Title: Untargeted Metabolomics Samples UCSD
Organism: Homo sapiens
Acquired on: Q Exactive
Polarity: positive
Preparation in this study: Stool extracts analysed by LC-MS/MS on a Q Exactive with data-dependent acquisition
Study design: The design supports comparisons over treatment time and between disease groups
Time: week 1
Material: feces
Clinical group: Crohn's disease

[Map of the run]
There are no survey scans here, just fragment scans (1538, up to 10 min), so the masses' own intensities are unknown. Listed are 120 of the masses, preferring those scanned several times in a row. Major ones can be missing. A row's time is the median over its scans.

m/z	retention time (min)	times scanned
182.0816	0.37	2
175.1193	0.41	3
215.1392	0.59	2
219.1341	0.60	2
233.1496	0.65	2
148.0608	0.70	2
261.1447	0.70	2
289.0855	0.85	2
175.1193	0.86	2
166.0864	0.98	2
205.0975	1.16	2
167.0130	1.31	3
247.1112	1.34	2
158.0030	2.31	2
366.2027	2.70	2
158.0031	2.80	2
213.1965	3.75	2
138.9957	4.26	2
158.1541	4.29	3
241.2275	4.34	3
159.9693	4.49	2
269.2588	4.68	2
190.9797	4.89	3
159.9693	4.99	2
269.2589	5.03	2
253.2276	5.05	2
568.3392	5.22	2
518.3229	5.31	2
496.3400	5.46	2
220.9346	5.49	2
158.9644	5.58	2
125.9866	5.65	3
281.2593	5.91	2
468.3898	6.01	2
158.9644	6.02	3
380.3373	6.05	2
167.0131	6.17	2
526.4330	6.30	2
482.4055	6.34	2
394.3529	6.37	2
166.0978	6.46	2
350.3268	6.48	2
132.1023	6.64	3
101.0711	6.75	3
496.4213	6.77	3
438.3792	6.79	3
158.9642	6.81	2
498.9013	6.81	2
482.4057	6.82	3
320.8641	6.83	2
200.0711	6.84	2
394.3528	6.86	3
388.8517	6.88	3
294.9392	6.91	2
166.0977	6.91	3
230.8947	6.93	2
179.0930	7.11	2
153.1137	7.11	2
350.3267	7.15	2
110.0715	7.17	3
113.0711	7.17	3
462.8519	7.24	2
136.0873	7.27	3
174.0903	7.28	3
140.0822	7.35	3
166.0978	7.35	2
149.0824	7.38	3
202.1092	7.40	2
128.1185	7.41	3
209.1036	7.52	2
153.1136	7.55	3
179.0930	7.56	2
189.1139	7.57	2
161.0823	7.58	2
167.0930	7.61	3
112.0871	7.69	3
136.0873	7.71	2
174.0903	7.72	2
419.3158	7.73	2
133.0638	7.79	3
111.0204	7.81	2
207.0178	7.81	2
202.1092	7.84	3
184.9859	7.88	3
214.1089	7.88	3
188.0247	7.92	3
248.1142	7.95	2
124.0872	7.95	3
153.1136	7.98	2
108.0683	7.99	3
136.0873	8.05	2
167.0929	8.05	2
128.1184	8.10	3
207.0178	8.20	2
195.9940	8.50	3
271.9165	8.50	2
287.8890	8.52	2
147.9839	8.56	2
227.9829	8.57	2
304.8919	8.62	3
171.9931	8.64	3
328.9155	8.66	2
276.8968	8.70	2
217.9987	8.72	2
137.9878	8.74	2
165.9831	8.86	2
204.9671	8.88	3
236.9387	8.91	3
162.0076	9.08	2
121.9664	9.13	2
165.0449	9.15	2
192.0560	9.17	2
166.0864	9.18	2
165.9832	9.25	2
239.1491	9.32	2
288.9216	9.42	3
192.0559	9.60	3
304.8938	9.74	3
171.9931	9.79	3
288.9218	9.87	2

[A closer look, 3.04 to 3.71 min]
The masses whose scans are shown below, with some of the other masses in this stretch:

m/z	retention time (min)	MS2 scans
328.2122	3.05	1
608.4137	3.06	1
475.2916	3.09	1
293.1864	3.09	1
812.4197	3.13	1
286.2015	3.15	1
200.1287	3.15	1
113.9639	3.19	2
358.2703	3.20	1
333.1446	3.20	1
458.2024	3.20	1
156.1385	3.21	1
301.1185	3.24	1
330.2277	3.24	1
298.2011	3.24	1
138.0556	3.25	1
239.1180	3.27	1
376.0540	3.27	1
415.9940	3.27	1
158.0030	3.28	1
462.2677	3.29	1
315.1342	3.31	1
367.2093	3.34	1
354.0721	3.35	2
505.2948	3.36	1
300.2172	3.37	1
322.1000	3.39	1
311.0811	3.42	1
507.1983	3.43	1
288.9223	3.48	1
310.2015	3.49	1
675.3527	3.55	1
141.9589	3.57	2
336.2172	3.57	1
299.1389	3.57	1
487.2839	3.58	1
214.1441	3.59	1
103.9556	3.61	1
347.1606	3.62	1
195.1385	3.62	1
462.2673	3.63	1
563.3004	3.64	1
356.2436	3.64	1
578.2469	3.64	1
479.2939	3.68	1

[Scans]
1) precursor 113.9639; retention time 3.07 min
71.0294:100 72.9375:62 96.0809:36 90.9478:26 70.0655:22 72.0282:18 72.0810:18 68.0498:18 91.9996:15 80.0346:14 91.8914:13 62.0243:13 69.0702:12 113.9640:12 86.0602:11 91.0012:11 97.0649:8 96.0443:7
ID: Not annotated.

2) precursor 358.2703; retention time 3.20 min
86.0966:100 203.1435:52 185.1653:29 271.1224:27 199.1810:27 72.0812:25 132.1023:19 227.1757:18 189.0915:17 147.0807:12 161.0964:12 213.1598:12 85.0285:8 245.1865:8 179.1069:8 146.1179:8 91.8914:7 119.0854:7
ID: Ion C18H36N3O4+, likely [M+H]+ of C18H35N3O4; structure open. (p = 0.99). Likely class: Polypeptides.
Peak formulas, by exact mass: 245.1865 = C12H25N2O3+; 227.1757 = C12H23N2O2+; 213.1598 = C11H21N2O2+; 199.1810 = C11H23N2O+; 189.0915 = C12H13O2+; 185.1653 = C10H21N2O+; 179.1069 = C11H15O2+; 161.0964 = C11H13O+; 147.0807 = C10H11O+; 146.1179 = C7H16NO2+; 132.1023 = C6H14NO2+; 119.0854 = C9H11+; 86.0966 = C5H12N+; 85.0285 = C4H5O2+; 72.0812 = C4H10N+

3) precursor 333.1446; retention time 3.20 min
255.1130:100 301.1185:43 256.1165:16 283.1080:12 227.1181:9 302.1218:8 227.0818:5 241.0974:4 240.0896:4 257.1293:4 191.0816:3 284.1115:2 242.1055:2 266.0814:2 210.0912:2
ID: Ion C17H21N2O5+, likely [M+H]+ of C17H20N2O5; structure open. (p = 0.94).
Peak formulas, by exact mass: 301.1185 = C16H17N2O4+ (CH4O lost); 283.1080 = C16H15N2O3+; 255.1130 = C15H15N2O2+ (C2H6O3 lost); 241.0974 = C14H13N2O2+ (C3H8O3 lost); 227.1181 = C14H15N2O+; 227.0818 = C13H11N2O2+

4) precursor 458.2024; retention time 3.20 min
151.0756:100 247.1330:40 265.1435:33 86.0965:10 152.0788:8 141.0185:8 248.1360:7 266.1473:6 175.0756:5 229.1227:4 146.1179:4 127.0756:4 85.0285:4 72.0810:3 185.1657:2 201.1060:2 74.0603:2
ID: Ion C21H32NO10+, likely [M+NH4]+ of C21H28O10; structure open. (p = 0.98). Likely class: Organooxygen compounds.
Chance of each structure for C21H28O10 [M+NH4]+: 0.45 gamma-CEHC glucuronide, Cc1c(OC2OC(C(=O)O)C(O)C(O)C2O)cc2c(c1C)OC(C)(CCC(=O)O)CC2; 0.55 something else
Peak formulas, by exact mass: 265.1435 = C15H21O4+; 247.1330 = C15H19O3+; 175.0756 = C11H11O2+; 151.0756 = C9H11O2+; 141.0185 = C6H5O4+

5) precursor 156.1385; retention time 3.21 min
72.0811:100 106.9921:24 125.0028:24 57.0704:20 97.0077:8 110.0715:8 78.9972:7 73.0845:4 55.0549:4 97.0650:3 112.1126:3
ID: Ion C9H18NO+, likely [M+H]+ of C9H17NO; structure open. (p = 0.80).
Peak formulas, by exact mass: 72.0811 = C4H10N+ (C5H8O lost); 57.0704 = C4H9+ (C5H9NO lost)

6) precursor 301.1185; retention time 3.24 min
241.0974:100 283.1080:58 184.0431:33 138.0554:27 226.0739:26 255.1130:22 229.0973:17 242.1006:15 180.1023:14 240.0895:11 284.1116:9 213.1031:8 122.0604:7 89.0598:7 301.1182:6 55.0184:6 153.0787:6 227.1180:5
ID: Ion C16H17N2O4+, likely [M+H]+ of C16H16N2O4; structure open. (p = 0.87).
Chance of each structure for C16H16N2O4 [M+H]+: 0.15 C=CC1=C(C)C(=CC2=NC(=O)C(CCC(=O)O)=C2C)NC1=O; 0.85 something else
Peak formulas, by exact mass: 301.1182 = precursor; 283.1080 = C16H15N2O3+ (H2O lost); 255.1130 = C15H15N2O2+ (CH2O2 lost); 241.0974 = C14H13N2O2+ (C2H4O2 lost); 240.0895 = C14H12N2O2+•; 229.0973 = C13H13N2O2+ (C3H4O2 lost); 227.1180 = C14H15N2O+ (C2H2O3 lost); 226.0739 = C13H10N2O2+•; 213.1031 = C13H13N2O+ (C3H4O3 lost); 180.1023 = C10H14NO2+; 138.0554 = C7H8NO2+; 122.0604 = C7H8NO+; 55.0184 = C3H3O+

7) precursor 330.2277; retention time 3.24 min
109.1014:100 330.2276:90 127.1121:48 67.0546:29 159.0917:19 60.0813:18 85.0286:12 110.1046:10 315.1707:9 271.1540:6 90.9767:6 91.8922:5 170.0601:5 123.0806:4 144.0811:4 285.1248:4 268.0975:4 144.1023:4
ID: Ion C17H32NO5+, likely [M+H]+ of C17H31NO5; structure open. (p = 0.86).
Peak formulas, by exact mass: 330.2276 = precursor; 271.1540 = C14H23O5+ (C3H9N lost); 144.0811 = C10H10N+; 127.1121 = C8H15O+; 123.0806 = C8H11O+; 109.1014 = C8H13+; 85.0286 = C4H5O2+; 67.0546 = C5H7+; 60.0813 = C3H10N+

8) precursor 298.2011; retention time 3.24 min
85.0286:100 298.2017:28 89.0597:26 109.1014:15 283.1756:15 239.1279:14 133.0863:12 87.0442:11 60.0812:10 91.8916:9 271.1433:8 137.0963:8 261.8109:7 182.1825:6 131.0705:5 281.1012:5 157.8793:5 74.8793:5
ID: CAR 9:2, C16H27NO4, [M+H]+; acylcarnitine by its class-specific fragments. The chain is known only by its carbons and double bonds.
Peak formulas, by exact mass: 298.2017 = precursor; 239.1279 = C13H19O4+ (C3H9N lost); 137.0963 = C9H13O+; 131.0705 = C6H11O3+; 109.1014 = C8H13+; 87.0442 = C4H7O2+; 85.0286 = C4H5O2+; 60.0812 = C3H10N+

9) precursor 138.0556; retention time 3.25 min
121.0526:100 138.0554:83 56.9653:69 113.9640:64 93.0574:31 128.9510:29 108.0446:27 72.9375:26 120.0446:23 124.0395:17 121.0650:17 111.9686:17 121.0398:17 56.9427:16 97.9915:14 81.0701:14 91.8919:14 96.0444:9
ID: Ion formula probably C7H8NO2+.

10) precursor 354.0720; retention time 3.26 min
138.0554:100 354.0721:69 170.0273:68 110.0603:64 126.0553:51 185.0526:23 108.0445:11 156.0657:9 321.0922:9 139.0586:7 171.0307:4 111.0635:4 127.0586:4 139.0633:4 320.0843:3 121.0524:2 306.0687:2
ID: Neutral formula C15H13F2N3O3S ([M+H]+); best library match 4'-O-Demethyl pantoprazole sulfide, SMILES COc1c(CSc2nc3ccc(OC(F)F)cc3[nH]2)[nH]ccc1=O.
Peak formulas, by exact mass: 354.0721 = precursor; 320.0843 = C15H12F2N3O3+ (H2S lost); 306.0687 = C14H10F2N3O3+ (CH4S lost); 185.0526 = C8H7F2N2O+ (*c1nc2ccc(OC(F)F)cc2[nH]1); 170.0273 = C7H8NO2S+ (*SCc1[nH]ccc(=O)c1OC); 126.0553 = C6H8NO2+ (*c1[nH]ccc(=O)c1OC); 110.0603 = C6H8NO+; 108.0445 = C6H6NO+

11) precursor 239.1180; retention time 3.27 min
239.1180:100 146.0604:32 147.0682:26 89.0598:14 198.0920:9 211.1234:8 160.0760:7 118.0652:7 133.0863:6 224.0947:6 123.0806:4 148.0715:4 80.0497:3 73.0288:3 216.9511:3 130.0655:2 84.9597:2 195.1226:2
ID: Ion C15H15N2O+, likely [M+H]+ of C15H14N2O; structure open. (p = 0.89).
Chance of each structure for C15H14N2O [M+H]+: 0.10 1-methyl-3-(pyridin-4-ylmethyl)-3H-indol-2-one, CN1C(=O)C(Cc2ccncc2)c2ccccc21; 0.03 1-methyl-3-(pyridin-3-ylmethyl)-3H-indol-2-one, CN1C(=O)C(Cc2cccnc2)c2ccccc21; 0.87 something else
Peak formulas, by exact mass: 239.1180 = precursor; 224.0947 = C14H12N2O+•; 211.1234 = C14H15N2+ (CO lost); 198.0920 = C13H12NO+ (C2H3N lost); 160.0760 = C10H10NO+ (C5H5N lost); 147.0682 = C9H9NO+•; 146.0604 = C9H8NO+ (C6H7N lost); 130.0655 = C9H8N+; 123.0806 = C8H11O+; 118.0652 = C8H8N+; 80.0497 = C5H6N+

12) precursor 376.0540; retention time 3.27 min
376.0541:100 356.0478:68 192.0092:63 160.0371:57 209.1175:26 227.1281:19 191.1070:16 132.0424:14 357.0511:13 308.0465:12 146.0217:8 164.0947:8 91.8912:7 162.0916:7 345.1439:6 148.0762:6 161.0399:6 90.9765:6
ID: Comes out with scan 10, and together they fit one molecule, C15H13F2N3O3S, as [M+H]+ there and [M+Na]+ here. Tentatively 4'-O-Demethyl pantoprazole sulfide, COc1c(CSc2nc3ccc(OC(F)F)cc3[nH]2)[nH]ccc1=O (C15H13F2N3O3S, [M+Na]+). (p = 0.51).
Chance of each structure for C15H13F2N3O3S [M+Na]+: 0.51 4'-O-Demethyl pantoprazole sulfide, COc1c(CSc2nc3ccc(OC(F)F)cc3[nH]2)[nH]ccc1=O; 0.49 something else
Peak formulas, by exact mass: 376.0541 = precursor; 356.0478 = C15H12FN3NaO3S+ (HF lost); 308.0465 = C14H11N3NaO2S+ (CH2F2O lost); 164.0947 = C9H12N2O+•; 162.0916 = C10H12NO+; 160.0371 = C7H7NNaO2+

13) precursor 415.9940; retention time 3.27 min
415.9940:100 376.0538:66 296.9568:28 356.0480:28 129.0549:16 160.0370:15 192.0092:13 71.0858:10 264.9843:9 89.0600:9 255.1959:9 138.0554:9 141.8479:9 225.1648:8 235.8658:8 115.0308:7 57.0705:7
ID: Fragments with one fitting formula: 138.0554 C7H8NO2+, 129.0549 C6H9O3+, 89.0600 C4H9O2+, 71.0858 C5H11+, 57.0705 C4H9+.

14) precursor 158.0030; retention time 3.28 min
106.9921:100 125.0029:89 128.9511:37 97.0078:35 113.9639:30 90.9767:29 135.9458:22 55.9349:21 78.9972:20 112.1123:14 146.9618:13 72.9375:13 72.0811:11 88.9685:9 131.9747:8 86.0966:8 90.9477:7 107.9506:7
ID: Not annotated.

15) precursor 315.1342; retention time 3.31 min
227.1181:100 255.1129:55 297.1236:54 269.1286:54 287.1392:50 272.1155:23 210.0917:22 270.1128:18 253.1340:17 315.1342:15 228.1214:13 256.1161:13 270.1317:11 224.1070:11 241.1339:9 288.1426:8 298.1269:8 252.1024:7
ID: Ion C17H19N2O4+, likely [M+H]+ of C17H18N2O4; structure open. (p = 0.96). Likely class: Tetrapyrroles and derivatives.
Chance of each structure for C17H18N2O4 [M+H]+: 0.18 C=CC1=C(C)C(=O)NC1=Cc1[nH]c(C=O)c(CCC(=O)O)c1C; 0.09 C=CC1=C(C)C(=Cc2[nH]c(C=O)c(CCC(=O)O)c2C)NC1=O; 0.73 something else
Peak formulas, by exact mass: 315.1342 = precursor; 297.1236 = C17H17N2O3+ (H2O lost); 287.1392 = C16H19N2O3+ (CO lost); 272.1155 = C15H16N2O3+•; 270.1128 = C16H16NO3+ (CH3NO lost); 269.1286 = C16H17N2O2+ (CH2O2 lost); 255.1129 = C15H15N2O2+ (C2H4O2 lost); 253.1340 = C16H17N2O+ (CH2O3 lost); 252.1024 = C16H14NO2+ (CH5NO2 lost); 241.1339 = C15H17N2O+ (C2H2O3 lost); 227.1181 = C14H15N2O+ (C3H4O3 lost); 224.1070 = C15H14NO+ (C2H5NO3 lost); 210.0917 = C14H12NO+

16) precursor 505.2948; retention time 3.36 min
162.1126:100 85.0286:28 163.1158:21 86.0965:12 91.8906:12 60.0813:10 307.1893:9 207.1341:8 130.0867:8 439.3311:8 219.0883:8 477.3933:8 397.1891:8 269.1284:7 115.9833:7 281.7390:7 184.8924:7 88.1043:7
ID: Fragments with one fitting formula: 162.1126 C7H16NO3+, 130.0867 C6H12NO2+, 86.0965 C5H12N+, 85.0286 C4H5O2+, 60.0813 C3H10N+.

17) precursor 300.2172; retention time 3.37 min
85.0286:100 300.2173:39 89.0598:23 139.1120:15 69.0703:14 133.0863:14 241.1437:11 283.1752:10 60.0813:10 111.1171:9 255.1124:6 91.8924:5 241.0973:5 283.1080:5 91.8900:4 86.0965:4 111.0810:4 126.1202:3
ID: Lipid: CAR 9:1 (C16H29NO4, [M+H]+). The chain is known only by its carbons and double bonds.
Peak formulas, by exact mass: 300.2173 = precursor; 241.1437 = C13H21O4+ (C3H9N lost); 139.1120 = C9H15O+; 111.1171 = C8H15+; 85.0286 = C4H5O2+; 69.0703 = C5H9+; 60.0813 = C3H10N+

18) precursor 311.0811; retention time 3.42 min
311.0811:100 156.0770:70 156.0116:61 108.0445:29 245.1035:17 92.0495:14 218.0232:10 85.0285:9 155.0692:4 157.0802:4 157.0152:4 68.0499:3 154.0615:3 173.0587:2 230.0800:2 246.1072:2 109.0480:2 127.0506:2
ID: Sulfadimethoxine, C12H14N4O4S, [M+H]+, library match (level 2). SMILES COc1cc(NS(=O)(=O)c2ccc(N)cc2)nc(OC)n1 The isomer Sulfadoxine (COc1ncnc(NS(=O)(=O)c2ccc(N)cc2)c1OC) fits about as well. Compound class: Benzene and substituted derivatives.
Peak formulas, by exact mass: 311.0811 = precursor; 245.1035 = C12H13N4O2+ (H2O2S lost); 218.0232 = C6H8N3O4S+ (C6H7N lost); 156.0770 = C6H10N3O2+; 156.0116 = C6H6NO2S+; 154.0615 = C6H8N3O2+; 127.0506 = C5H7N2O2+; 108.0445 = C6H6NO+; 92.0495 = C6H6N+

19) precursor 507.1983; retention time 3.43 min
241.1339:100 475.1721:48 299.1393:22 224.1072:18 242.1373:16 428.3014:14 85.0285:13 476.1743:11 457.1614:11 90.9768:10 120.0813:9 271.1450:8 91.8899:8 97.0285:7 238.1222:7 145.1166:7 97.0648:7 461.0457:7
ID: Tentative formulas, best first: C24H31N2O10+ 0.09. Mass differences fit CH4O to 475.1721. Fragments with one fitting formula: 120.0813 C8H10N+, 97.0648 C6H9O+, 97.0285 C5H5O2+, 85.0285 C4H5O2+.

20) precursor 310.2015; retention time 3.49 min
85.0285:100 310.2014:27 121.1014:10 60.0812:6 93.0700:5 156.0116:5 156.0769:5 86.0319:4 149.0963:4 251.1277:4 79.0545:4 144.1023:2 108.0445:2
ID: Level 3: CAR 10:3 | C17H27NO4 | [M+H]+. Double-bond position and branching are not determined.
Peak formulas, by exact mass: 310.2014 = precursor; 149.0963 = C10H13O+; 121.1014 = C9H13+; 93.0700 = C7H9+; 85.0285 = C4H5O2+; 60.0812 = C3H10N+

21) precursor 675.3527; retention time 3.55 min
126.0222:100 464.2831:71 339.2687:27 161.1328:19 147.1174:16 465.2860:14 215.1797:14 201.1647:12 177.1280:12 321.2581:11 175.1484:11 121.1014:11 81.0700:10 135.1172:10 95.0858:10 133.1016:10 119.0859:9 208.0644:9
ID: Ion C32H55N2O11S+, likely [M+NH4]+ of C32H51NO11S; structure open. (p = 0.75).
Chance of each structure for C32H51NO11S [M+NH4]+: 0.20 CC(CCC(=O)NCCS(=O)(=O)O)C1CCC2C3CC=C4CC(OC5OC(C(=O)O)C(O)C(O)C5O)CCC4(C)C3CCC12C (in silico); 0.80 something else
Peak formulas, by exact mass: 464.2831 = C26H42NO4S+; 339.2687 = C24H35O+; 215.1797 = C16H23+; 208.0644 = C7H14NO4S+; 201.1647 = C15H21+; 177.1280 = C12H17O+; 175.1484 = C13H19+; 161.1328 = C12H17+; 147.1174 = C11H15+; 135.1172 = C10H15+; 133.1016 = C10H13+; 126.0222 = C2H8NO3S+; 121.1014 = C9H13+; 119.0859 = C9H11+; 95.0858 = C7H11+; 81.0700 = C6H9+

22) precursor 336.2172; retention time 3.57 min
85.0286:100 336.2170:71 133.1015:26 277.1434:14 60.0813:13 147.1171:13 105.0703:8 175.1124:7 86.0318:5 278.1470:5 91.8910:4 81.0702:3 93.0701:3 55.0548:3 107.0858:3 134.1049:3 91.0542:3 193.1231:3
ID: A weak lead: CAR 12:4, C19H29NO4, [M+H]+. (p = 0.63).
Peak formulas, by exact mass: 336.2170 = precursor; 277.1434 = C16H21O4+ (C3H9N lost); 175.1124 = C12H15O+; 147.1171 = C11H15+; 133.1015 = C10H13+; 105.0703 = C8H9+; 85.0286 = C4H5O2+; 60.0813 = C3H10N+

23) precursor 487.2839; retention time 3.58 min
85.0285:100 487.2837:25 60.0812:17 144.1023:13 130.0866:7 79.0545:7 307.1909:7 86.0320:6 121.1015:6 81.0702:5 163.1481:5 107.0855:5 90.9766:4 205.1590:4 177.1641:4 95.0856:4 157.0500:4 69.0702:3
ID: Tentative formulas, best first: C24H43N2O6S+ 0.71. Under C24H43N2O6S+: peaks explained: 307.1909 C18H27O4+, 205.1590 C14H21O+, 177.1641 C13H21+, 163.1481 C12H19+, 144.1023 C7H14NO2+, 130.0866 C6H12NO2+, 121.1015 C9H13+, 107.0855 C8H11+, 95.0856 C7H11+, 85.0285 C4H5O2+, 81.0702 C6H9+, 79.0545 C6H7+, 60.0812 C3H10N+.

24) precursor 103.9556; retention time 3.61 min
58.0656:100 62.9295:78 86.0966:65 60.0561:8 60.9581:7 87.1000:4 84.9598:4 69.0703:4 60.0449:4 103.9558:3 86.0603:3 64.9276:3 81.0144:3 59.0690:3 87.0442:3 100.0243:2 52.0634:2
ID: No annotation.

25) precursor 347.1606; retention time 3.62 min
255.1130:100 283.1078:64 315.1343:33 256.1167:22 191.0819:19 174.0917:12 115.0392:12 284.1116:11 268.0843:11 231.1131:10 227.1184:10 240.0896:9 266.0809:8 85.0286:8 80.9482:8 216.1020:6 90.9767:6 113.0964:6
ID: Ion C18H23N2O5+, likely [M+H]+ of C18H22N2O5; structure open. (p = 0.85).
Peak formulas, by exact mass: 315.1343 = C17H19N2O4+ (CH4O lost); 283.1078 = C16H15N2O3+; 268.0843 = C15H12N2O3+•; 266.0809 = C16H12NO3+; 255.1130 = C15H15N2O2+ (C3H8O3 lost); 231.1131 = C13H15N2O2+; 227.1184 = C14H15N2O+; 216.1020 = C13H14NO2+; 191.0819 = C10H11N2O2+; 174.0917 = C11H12NO+; 115.0392 = C5H7O3+; 113.0964 = C7H13O+; 85.0286 = C4H5O2+

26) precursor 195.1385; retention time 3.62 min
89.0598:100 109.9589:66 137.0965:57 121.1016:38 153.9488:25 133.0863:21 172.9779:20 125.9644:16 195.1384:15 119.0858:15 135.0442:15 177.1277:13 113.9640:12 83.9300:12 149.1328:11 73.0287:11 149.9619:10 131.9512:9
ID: Ion C12H19O2+, likely [M+H]+ of C12H18O2; structure open. (p = 0.90).
Peak formulas, by exact mass: 195.1384 = precursor; 177.1277 = C12H17O+ (H2O lost); 149.1328 = C11H17+ (CH2O2 lost); 137.0965 = C9H13O+ (C3H6O lost); 121.1016 = C9H13+ (C3H6O2 lost); 119.0858 = C9H11+ (C3H8O2 lost); 73.0287 = C3H5O2+

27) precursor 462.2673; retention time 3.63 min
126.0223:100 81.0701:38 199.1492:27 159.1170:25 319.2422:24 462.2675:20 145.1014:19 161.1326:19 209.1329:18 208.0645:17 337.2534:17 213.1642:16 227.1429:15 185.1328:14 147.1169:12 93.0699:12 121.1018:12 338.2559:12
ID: Level 3: related to the [M+H-2H2O]+ ion of (((7a,12b)-7,12-dihydroxy-24-oxocholan-24-yl)amino)ethanesulfonic acid, CC(CCC(=O)NCCS(=O)(=O)O)C1CCC2C3C(O)CC4CCCCC4(C)C3CC(O)C12C, with -H2 (-2.0157 Da). Ion formula C26H40NO4S+. The link is tentative.
Peak formulas, by exact mass: 462.2675 = precursor; 337.2534 = C24H33O+; 319.2422 = C24H31+; 227.1429 = C16H19O+; 213.1642 = C16H21+; 209.1329 = C16H17+; 208.0645 = C7H14NO4S+; 199.1492 = C15H19+; 185.1328 = C14H17+; 161.1326 = C12H17+; 159.1170 = C12H15+; 147.1169 = C11H15+; 145.1014 = C11H13+; 126.0223 = C2H8NO3S+; 121.1018 = C9H13+; 93.0699 = C7H9+; 81.0701 = C6H9+

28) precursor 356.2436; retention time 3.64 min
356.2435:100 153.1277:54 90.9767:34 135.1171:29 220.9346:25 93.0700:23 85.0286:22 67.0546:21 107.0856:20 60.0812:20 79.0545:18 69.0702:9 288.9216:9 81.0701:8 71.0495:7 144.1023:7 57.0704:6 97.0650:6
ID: Lipid: CAR 12:2;O (C19H33NO5, [M+H]+). Only the carbons, unsaturation and extra oxygens of the chain are known.
Peak formulas, by exact mass: 356.2435 = precursor; 153.1277 = C10H17O+; 144.1023 = C7H14NO2+; 135.1171 = C10H15+; 107.0856 = C8H11+; 97.0650 = C6H9O+; 93.0700 = C7H9+; 85.0286 = C4H5O2+; 81.0701 = C6H9+; 79.0545 = C6H7+; 71.0495 = C4H7O+; 69.0702 = C5H9+; 67.0546 = C5H7+; 60.0812 = C3H10N+; 57.0704 = C4H9+

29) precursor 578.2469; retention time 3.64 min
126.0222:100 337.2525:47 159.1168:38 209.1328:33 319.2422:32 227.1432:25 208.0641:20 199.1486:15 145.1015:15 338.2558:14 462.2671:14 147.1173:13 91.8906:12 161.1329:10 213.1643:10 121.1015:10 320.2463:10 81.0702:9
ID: Tentatively 3-Sulfocholyltaurine, CC(CCC(=O)NCCS(=O)(=O)O)C1CCC2C3C(O)CC4CC(OS(=O)(=O)O)CCC4(C)C3CC(O)C12C or a related isomer (C26H45NO10S2, [M+H-H2O]+). (p = 0.52). Likely class: Steroids and steroid derivatives.
Chance of each structure: 0.19 3-Sulfocholyltaurine, CC(CCC(=O)NCCS(=O)(=O)O)C1CCC2C3C(O)CC4CC(OS(=O)(=O)O)CCC4(C)C3CC(O)C12C as [M+H-H2O]+; 0.07 CC(CCC(=O)NCCS(=O)(=O)O)C1CCC2C3C(OS(=O)(=O)O)CC4CC(O)CCC4(C)C3CC(O)C12C as [M+H-H2O]+; 0.06 CC(CCC(=O)NCCS(=O)(=O)O)C1CCC2C3C(O)C=C4CC(OS(=O)(=O)O)CCC4(C)C3CCC12C as [M+H]+; 0.68 something else
Peak formulas, by exact mass: 337.2525 = C24H33O+; 319.2422 = C24H31+; 227.1432 = C16H19O+; 213.1643 = C16H21+; 209.1328 = C16H17+; 208.0641 = C7H14NO4S+; 199.1486 = C15H19+; 161.1329 = C12H17+; 159.1168 = C12H15+; 147.1173 = C11H15+; 145.1015 = C11H13+; 126.0222 = C2H8NO3S+; 121.1015 = C9H13+; 81.0702 = C6H9+

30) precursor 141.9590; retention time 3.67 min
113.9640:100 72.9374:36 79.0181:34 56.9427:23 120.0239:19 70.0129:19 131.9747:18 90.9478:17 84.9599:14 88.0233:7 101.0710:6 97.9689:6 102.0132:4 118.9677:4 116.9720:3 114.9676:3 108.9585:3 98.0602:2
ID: Likely inorganic or metal-containing ion. (p = 0.80)

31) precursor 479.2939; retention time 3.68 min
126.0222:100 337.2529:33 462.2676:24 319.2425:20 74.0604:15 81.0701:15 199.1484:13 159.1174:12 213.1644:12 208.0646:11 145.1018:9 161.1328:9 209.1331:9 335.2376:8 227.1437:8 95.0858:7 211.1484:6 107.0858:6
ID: The ion is best explained as C26H43N2O4S+.
Peak formulas, by exact mass: 462.2676 = C26H40NO4S+ (NH3 lost); 227.1437 = C16H19O+; 213.1644 = C16H21+; 211.1484 = C16H19+; 208.0646 = C7H14NO4S+; 199.1484 = C15H19+; 161.1328 = C12H17+; 159.1174 = C12H15+; 145.1018 = C11H13+; 126.0222 = C2H8NO3S+; 107.0858 = C8H11+; 95.0858 = C7H11+; 81.0701 = C6H9+; 74.0604 = C3H8NO+

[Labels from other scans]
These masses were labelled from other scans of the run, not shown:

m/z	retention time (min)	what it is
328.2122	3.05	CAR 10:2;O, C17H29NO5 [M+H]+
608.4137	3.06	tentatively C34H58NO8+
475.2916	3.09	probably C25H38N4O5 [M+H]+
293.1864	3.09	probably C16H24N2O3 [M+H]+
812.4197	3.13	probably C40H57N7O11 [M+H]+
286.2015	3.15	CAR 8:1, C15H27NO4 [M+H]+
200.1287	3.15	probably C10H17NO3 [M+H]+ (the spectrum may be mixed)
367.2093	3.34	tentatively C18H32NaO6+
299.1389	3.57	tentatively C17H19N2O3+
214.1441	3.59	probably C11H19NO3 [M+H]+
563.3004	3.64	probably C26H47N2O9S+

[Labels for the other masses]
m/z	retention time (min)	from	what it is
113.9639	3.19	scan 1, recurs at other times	unknown (perhaps background, or a peak's tail)
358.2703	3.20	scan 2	probably C18H35N3O4 [M+H]+
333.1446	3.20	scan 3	probably C17H20N2O5 [M+H]+
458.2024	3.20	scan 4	probably C21H28O10 [M+NH4]+
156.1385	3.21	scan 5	probably C9H17NO [M+H]+
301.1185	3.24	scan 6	probably C16H16N2O4 [M+H]+
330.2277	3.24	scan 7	probably C17H31NO5 [M+H]+
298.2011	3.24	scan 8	CAR 9:2, C16H27NO4 [M+H]+
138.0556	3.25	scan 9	tentatively C7H8NO2+
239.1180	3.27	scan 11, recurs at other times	probably C15H14N2O [M+H]+ (perhaps background, or a peak's tail)
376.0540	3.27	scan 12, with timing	probably [M+Na]+ of the molecule that gives 354.0721 (putatively 4'-O-Demethyl pantoprazole sulfide)
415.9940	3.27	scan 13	unknown
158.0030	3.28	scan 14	unknown
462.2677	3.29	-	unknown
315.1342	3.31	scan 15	probably C17H18N2O4 [M+H]+
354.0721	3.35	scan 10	putatively 4'-O-Demethyl pantoprazole sulfide, C15H13F2N3O3S [M+H]+
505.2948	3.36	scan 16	unknown
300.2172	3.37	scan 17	CAR 9:1, C16H29NO4 [M+H]+
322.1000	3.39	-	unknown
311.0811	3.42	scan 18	putatively Sulfadimethoxine or an isomer, C12H14N4O4S [M+H]+, often an added standard
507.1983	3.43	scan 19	unknown
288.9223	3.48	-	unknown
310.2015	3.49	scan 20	CAR 10:3, C17H27NO4 [M+H]+
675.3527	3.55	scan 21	probably C32H51NO11S [M+NH4]+
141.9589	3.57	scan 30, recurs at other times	probably an inorganic or metal-containing ion (perhaps background, or a peak's tail)
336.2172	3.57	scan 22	tentatively CAR 12:4, C19H29NO4 [M+H]+
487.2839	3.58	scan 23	unknown
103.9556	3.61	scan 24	unknown
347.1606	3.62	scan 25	probably C18H22N2O5 [M+H]+
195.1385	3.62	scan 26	probably C12H18O2 [M+H]+
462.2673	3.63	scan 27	C26H40NO4S+
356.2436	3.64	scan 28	CAR 12:2;O, C19H33NO5 [M+H]+
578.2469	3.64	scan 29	tentatively 3-Sulfocholyltaurine or an isomer, C26H45NO10S2 [M+H-H2O]+
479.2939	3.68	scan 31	C26H43N2O4S+

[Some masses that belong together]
- At 3.35 min, 2 masses probably come from one molecule, putatively 4'-O-Demethyl pantoprazole sulfide (C15H13F2N3O3S): 354.0721 [M+H]+ and 376.0540 [M+Na]+.